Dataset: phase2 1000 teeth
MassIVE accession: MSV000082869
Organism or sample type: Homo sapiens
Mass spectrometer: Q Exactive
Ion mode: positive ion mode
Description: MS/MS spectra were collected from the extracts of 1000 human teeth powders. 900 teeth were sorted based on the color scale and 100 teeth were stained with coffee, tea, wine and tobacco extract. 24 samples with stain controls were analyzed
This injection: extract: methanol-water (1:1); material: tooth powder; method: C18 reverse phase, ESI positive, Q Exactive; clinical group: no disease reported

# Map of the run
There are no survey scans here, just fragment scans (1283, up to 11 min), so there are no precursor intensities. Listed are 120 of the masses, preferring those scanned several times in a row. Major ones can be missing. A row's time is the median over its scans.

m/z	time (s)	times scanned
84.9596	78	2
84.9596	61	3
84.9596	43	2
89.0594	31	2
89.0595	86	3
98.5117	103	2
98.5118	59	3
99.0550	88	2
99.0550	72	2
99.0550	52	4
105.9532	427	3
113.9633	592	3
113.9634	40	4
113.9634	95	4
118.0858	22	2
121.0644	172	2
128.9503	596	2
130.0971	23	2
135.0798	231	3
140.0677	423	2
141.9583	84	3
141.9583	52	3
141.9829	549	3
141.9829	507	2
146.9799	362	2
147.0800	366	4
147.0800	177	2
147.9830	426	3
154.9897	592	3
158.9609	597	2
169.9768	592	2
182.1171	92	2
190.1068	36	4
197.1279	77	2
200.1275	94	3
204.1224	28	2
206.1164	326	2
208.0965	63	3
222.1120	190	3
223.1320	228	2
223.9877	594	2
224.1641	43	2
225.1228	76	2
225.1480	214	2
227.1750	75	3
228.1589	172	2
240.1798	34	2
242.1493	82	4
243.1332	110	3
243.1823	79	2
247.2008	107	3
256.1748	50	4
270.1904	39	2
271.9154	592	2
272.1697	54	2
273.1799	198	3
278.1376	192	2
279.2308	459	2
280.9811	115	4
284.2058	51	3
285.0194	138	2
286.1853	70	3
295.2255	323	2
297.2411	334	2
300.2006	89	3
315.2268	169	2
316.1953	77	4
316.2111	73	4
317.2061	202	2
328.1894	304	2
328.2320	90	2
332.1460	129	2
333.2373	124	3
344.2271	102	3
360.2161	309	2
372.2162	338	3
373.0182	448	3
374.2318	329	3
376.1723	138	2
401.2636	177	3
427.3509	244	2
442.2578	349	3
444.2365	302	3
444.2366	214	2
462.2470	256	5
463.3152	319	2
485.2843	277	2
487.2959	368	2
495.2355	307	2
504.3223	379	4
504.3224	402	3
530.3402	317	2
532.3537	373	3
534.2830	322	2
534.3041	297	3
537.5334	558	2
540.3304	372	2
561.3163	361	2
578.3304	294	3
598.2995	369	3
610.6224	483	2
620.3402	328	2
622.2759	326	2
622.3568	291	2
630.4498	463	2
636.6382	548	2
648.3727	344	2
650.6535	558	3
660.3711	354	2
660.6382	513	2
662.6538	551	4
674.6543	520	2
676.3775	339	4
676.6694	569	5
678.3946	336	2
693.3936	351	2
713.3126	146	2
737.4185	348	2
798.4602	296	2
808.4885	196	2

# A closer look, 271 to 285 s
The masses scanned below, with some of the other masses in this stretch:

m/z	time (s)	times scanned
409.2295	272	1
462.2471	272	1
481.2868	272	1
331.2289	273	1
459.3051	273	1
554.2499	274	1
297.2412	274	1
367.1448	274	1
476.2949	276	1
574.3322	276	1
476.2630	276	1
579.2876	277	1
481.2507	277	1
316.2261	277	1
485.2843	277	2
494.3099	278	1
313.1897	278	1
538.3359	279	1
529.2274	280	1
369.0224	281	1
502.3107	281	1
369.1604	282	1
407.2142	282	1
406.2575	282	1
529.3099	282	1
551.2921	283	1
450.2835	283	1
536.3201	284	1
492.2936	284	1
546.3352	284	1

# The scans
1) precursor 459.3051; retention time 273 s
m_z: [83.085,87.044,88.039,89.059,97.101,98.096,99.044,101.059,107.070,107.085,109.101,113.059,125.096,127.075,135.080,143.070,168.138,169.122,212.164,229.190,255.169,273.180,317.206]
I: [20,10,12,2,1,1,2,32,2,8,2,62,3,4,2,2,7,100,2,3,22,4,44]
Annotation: Best ion formula, uncertain: C23H43N2O7+.
Annotated peaks:
  83.085: C6H11+
  87.044: C4H7O2+
  88.039: C3H6NO2+
  101.059: C5H9O2+
  107.085: C8H11+
  113.059: C6H9O2+
  127.075: C7H11O2+
  168.138: C10H18NO+
  169.122: C10H17O2+
  255.169: C13H23N2O3+
  317.206: C15H29N2O5+

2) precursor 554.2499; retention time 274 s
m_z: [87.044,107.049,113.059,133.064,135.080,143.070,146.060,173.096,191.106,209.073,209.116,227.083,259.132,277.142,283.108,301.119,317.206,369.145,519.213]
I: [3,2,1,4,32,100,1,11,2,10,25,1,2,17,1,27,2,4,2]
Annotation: C28H41ClNO8+; most likely C28H37ClO8 as [M+NH4]+. No structure assigned. Class: Benzene and substituted derivatives.
Annotated peaks:
  135.080: C9H11O+
  143.070: C7H11O3+
  173.096: C12H13O+
  209.073: C12H14ClO+
  209.116: C12H17O3+
  277.142: C16H21O4+
  301.119: C15H22ClO4+

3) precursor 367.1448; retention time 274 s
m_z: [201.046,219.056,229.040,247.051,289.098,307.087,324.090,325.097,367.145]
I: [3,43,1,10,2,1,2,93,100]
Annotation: Losses from the precursor: C3H6 to 325.097. Candidate ion formulas, none certain: C23H24ClO2+ 0.52; C22H24O3P+ 0.19. Assuming C23H24ClO2+: peaks explained: 325.097 C20H18ClO2+, 247.051 C14H12ClO2+, 219.056 C13H12ClO+.

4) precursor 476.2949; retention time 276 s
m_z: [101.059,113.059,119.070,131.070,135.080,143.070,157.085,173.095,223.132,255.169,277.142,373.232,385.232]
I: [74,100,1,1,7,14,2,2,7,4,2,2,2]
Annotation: C22H42N3O8+; most likely C22H38N2O8 as [M+NH4]+. No structure assigned. This ion alone may not settle the call.
Annotated peaks:
  101.059: C5H9O2+
  113.059: C6H9O2+
  135.080: C9H11O+
  143.070: C7H11O3+
  223.132: C13H19O3+

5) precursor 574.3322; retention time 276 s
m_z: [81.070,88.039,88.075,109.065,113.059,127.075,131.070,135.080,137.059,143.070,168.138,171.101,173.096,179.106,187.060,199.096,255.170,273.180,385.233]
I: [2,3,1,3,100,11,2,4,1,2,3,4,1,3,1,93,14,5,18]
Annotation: Low-mass fragments fit 127.075 C7H11O2+, 113.059 C6H9O2+. Candidate ion formulas, none certain: C27H48N3O10+ 0.13.

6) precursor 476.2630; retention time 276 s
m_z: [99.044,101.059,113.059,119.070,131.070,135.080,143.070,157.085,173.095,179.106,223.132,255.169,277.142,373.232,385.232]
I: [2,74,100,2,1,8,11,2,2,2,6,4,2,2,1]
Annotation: C26H38NO7+; most likely C26H34O7 as [M+NH4]+. No structure assigned.
Annotated peaks:
  101.059: C5H9O2+
  113.059: C6H9O2+
  135.080: C9H11O+
  143.070: C7H11O3+
  223.132: C13H19O3+

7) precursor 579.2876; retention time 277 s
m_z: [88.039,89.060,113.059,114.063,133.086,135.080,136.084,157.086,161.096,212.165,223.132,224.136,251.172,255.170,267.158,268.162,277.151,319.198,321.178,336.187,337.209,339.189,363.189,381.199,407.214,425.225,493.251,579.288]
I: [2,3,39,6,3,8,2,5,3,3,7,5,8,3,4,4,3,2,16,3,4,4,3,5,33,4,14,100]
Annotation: Low-mass fragments fit 157.086 C8H13O3+, 135.080 C9H11O+, 133.086 C6H13O3+, 113.059 C6H9O2+, 89.060 C4H9O2+, 88.039 C3H6NO2+.

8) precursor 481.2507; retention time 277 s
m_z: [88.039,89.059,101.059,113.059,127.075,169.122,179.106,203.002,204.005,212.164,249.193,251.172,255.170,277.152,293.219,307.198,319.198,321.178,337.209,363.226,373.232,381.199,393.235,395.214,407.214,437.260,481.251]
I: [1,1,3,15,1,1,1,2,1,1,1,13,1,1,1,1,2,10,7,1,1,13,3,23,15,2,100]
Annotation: Comes out with scan 4, and the two masses fit one molecule, C22H38N2O8, as [M+NH4]+ there and [M+Na]+ here. So this ion is probably C22H38N2NaO8+.
Annotated peaks:
  88.039: C3H6NO2+
  101.059: C5H9O2+
  113.059: C6H9O2+
  212.164: C12H22NO2+
  251.172: C12H24N2NaO2+
  255.170: C13H23N2O3+
  277.152: C13H22N2NaO3+
  293.219: C15H30N2NaO2+
  319.198: C16H28N2NaO3+
  321.178: C15H26N2NaO4+
  337.209: C16H30N2NaO4+
  381.199: C17H30N2NaO6+
  393.235: C19H34N2NaO5+ (loss of C3H4O3)
  395.214: C18H32N2NaO6+ (loss of C4H6O2)
  407.214: C19H32N2NaO6+ (loss of C3H6O2)
  437.260: C21H38N2NaO6+ (loss of CO2)
  481.251: C22H38N2NaO8+ (precursor)

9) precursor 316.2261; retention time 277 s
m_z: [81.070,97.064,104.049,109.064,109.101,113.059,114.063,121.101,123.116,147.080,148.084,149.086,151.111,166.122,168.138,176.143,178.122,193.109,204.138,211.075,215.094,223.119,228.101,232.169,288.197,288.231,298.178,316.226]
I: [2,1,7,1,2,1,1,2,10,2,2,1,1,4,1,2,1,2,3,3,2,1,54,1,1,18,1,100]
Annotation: Best ion formula, uncertain: C20H30NO2+.

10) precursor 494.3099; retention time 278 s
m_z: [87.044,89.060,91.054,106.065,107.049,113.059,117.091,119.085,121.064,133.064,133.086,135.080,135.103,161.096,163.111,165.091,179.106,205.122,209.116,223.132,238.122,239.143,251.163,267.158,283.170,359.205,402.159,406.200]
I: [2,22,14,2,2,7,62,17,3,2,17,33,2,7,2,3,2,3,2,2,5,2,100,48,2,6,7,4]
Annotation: C27H44NO7+; most likely C27H40O7 as [M+NH4]+. No structure assigned.
Annotated peaks:
  91.054: C7H7+
  113.059: C6H9O2+
  117.091: C6H13O2+
  119.085: C9H11+
  135.080: C9H11O+
  161.096: C11H13O+
  238.122: C16H16NO+
  251.163: C15H23O3+
  267.158: C15H23O4+
  359.205: C18H31O7+

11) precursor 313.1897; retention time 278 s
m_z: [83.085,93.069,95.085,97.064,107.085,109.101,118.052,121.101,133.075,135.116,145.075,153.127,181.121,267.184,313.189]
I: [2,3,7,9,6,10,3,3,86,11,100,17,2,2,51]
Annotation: The ion is C19H25N2O2+.
Annotated peaks:
  95.085: C7H11+
  97.064: C6H9O+
  107.085: C8H11+
  109.101: C8H13+
  133.075: C8H9N2+
  135.116: C10H15+
  145.075: C9H9N2+
  153.127: C10H17O+
  313.189: C19H25N2O2+ (precursor)

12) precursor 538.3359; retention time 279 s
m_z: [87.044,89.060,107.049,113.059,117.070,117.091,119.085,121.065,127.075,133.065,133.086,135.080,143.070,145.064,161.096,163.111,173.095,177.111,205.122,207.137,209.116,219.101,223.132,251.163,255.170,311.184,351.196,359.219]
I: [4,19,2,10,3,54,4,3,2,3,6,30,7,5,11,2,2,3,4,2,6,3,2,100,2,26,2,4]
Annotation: Best ion formula, uncertain: C29H48NO8+.
Annotated peaks:
  113.059: C6H9O2+
  117.091: C6H13O2+
  119.085: C9H11+
  135.080: C9H11O+
  143.070: C7H11O3+
  145.064: C10H9O+
  161.096: C11H13O+
  205.122: C13H17O2+
  209.116: C12H17O3+
  251.163: C15H23O3+
  311.184: C17H27O5+

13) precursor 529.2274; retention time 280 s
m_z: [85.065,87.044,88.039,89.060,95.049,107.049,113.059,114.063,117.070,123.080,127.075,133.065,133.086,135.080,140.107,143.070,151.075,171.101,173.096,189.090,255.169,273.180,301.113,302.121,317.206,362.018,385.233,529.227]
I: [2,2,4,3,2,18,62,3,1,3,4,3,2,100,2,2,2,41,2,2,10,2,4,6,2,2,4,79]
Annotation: Low-mass fragments fit 171.101 C9H15O3+, 135.080 C9H11O+, 113.059 C6H9O2+, 107.049 C7H7O+. Candidate ion formulas, none certain: C26H33N4O8+ 0.12.

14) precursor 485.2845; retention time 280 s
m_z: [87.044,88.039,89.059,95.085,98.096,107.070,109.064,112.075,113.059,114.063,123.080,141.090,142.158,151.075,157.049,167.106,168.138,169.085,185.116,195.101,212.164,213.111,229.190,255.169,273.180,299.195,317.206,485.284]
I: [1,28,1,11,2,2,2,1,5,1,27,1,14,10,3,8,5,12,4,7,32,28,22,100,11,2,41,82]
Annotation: Best ion formula, uncertain: C24H41N2O8+.
Annotated peaks:
  88.039: C3H6NO2+
  95.085: C7H11+
  113.059: C6H9O2+
  123.080: C8H11O+
  142.158: C9H20N+
  151.075: C9H11O2+
  167.106: C10H15O2+
  168.138: C10H18NO+
  169.085: C9H13O3+
  195.101: C11H15O3+
  212.164: C12H22NO2+
  213.111: C11H17O4+
  229.190: C12H25N2O2+
  255.169: C13H23N2O3+
  273.180: C13H25N2O4+
  317.206: C15H29N2O5+
  485.284: C24H41N2O8+ (precursor)

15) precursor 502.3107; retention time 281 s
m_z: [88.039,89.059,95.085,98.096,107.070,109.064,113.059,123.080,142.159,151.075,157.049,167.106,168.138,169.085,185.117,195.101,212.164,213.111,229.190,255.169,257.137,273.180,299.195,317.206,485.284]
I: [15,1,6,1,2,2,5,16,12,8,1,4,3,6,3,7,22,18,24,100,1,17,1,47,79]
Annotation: The ion is C24H44N3O8+.
Annotated peaks:
  88.039: C3H6NO2+
  95.085: C7H11+
  113.059: C6H9O2+
  123.080: C8H11O+
  142.159: C9H20N+
  151.075: C9H11O2+
  167.106: C10H15O2+
  169.085: C9H13O3+
  195.101: C11H15O3+
  212.164: C12H22NO2+
  213.111: C11H17O4+
  229.190: C12H25N2O2+
  255.169: C13H23N2O3+
  273.180: C13H25N2O4+
  317.206: C15H29N2O5+
  485.284: C24H41N2O8+ (loss of NH3)

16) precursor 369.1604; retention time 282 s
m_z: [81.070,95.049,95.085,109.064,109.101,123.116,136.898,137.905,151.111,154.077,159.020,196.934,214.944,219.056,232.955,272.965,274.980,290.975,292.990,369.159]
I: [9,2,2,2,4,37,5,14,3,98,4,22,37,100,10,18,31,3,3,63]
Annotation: Low-mass fragments fit 123.116 C9H15+, 81.070 C6H9+.

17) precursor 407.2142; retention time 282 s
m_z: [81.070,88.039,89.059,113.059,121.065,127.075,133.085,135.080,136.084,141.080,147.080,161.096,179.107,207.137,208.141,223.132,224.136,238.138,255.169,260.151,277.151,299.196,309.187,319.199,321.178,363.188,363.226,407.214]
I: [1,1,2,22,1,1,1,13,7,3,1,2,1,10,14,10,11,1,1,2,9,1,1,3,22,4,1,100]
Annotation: Low-mass fragments fit 135.080 C9H11O+, 127.075 C7H11O2+, 113.059 C6H9O2+, 89.059 C4H9O2+.

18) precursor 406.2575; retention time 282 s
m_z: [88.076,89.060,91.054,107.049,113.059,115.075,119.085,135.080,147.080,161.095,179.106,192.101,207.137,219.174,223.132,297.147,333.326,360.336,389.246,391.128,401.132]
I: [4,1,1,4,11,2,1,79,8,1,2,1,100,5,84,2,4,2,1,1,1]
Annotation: Tentatively CCC(O)COc1ccc(C(C)(C)c2ccc(OCC(O)COC)cc2)cc1 or a related isomer (C23H32O5, [M+NH4]+).
Chance of each structure for C23H32O5 [M+NH4]+:
  CCC(O)COc1ccc(C(C)(C)c2ccc(OCC(O)COC)cc2)cc1: 0.36
  COCC(O)COc1ccc(C(C)(C)c2ccc(OCC(C)CO)cc2)cc1: 0.18
  CCOCCOc1ccc(C(C)(C)c2ccc(OCCOCCO)cc2)cc1: 0.06
  something else: 0.40
Annotated peaks:
  107.049: C7H7O+
  113.059: C6H9O2+
  135.080: C9H11O+
  147.080: C10H11O+
  207.137: C13H19O2+
  219.174: C15H23O+
  223.132: C13H19O3+

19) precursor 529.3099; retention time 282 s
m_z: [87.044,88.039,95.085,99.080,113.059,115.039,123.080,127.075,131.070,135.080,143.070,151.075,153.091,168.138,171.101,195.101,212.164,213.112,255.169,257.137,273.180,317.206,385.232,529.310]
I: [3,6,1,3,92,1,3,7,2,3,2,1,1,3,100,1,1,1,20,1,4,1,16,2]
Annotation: Best ion formula, uncertain: C26H45N2O9+.
Annotated peaks:
  88.039: C3H6NO2+
  113.059: C6H9O2+
  127.075: C7H11O2+
  171.101: C9H15O3+
  255.169: C13H23N2O3+
  273.180: C13H25N2O4+
  385.232: C19H33N2O6+
  529.310: C26H45N2O9+ (precursor)

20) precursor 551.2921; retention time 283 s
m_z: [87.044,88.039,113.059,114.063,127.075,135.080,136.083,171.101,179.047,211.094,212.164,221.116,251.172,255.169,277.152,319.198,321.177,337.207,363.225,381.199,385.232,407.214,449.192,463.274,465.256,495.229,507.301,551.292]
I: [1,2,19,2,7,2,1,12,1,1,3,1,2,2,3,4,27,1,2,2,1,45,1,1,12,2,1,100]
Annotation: C26H44N2NaO9+; most likely C26H44N2O9 as [M+Na]+. No structure assigned.
Annotated peaks:
  88.039: C3H6NO2+
  113.059: C6H9O2+
  127.075: C7H11O2+
  135.080: C9H11O+
  171.101: C9H15O3+
  212.164: C12H22NO2+
  255.169: C13H23N2O3+
  277.152: C13H22N2NaO3+
  319.198: C16H28N2NaO3+
  321.177: C15H26N2NaO4+
  363.225: C18H32N2NaO4+
  381.199: C17H30N2NaO6+
  407.214: C19H32N2NaO6+
  465.256: C22H38N2NaO7+ (loss of C4H6O2)
  495.229: C22H36N2NaO9+ (loss of C4H8)
  551.292: C26H44N2NaO9+ (precursor)

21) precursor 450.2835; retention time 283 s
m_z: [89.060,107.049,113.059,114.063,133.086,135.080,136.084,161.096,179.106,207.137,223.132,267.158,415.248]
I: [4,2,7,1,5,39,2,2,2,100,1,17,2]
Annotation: The ion is C25H40NO6+.
Annotated peaks:
  113.059: C6H9O2+
  135.080: C9H11O+
  207.137: C13H19O2+
  267.158: C15H23O4+

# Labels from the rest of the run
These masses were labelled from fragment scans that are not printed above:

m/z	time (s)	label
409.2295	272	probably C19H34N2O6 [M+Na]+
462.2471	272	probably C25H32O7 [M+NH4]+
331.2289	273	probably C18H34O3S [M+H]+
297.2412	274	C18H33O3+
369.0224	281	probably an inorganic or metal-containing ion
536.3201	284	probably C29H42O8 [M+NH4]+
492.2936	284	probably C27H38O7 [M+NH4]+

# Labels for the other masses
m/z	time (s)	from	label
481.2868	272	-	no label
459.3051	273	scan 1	tentatively C23H43N2O7+
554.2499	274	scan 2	probably C28H37ClO8 [M+NH4]+
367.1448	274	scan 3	no label
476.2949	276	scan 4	probably C22H38N2O8 [M+NH4]+
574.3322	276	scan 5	no label
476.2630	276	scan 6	probably C26H34O7 [M+NH4]+
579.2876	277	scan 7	no label
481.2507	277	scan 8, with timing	probably [M+Na]+ of the molecule that gives 476.2949 (C22H38N2O8)
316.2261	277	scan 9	tentatively C20H30NO2+
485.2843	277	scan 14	tentatively C24H41N2O8+
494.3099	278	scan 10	probably C27H40O7 [M+NH4]+
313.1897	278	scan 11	C19H25N2O2+
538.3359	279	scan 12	tentatively C29H48NO8+
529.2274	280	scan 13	no label
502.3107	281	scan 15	C24H44N3O8+
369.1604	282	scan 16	no label
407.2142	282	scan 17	no label
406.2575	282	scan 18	tentatively CCC(O)COc1ccc(C(C)(C)c2ccc(OCC(O)COC)cc2)cc1 or an isomer, C23H32O5 [M+NH4]+
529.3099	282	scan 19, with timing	probably [M+H]+ of the molecule that gives 551.2921 (C26H44N2O9)
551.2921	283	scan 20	probably C26H44N2O9 [M+Na]+
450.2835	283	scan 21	C25H40NO6+
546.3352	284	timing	probably [M+NH4]+ of the molecule that gives 551.2921 (C26H44N2O9)

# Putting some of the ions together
- At 276 s, 2 masses probably come from one molecule, C22H38N2O8: 476.2949 [M+NH4]+ and 481.2507 [M+Na]+.
- At 283 s, 3 masses probably come from one molecule, C26H44N2O9: 551.2921 [M+Na]+, 529.3099 [M+H]+ and 546.3352 [M+NH4]+.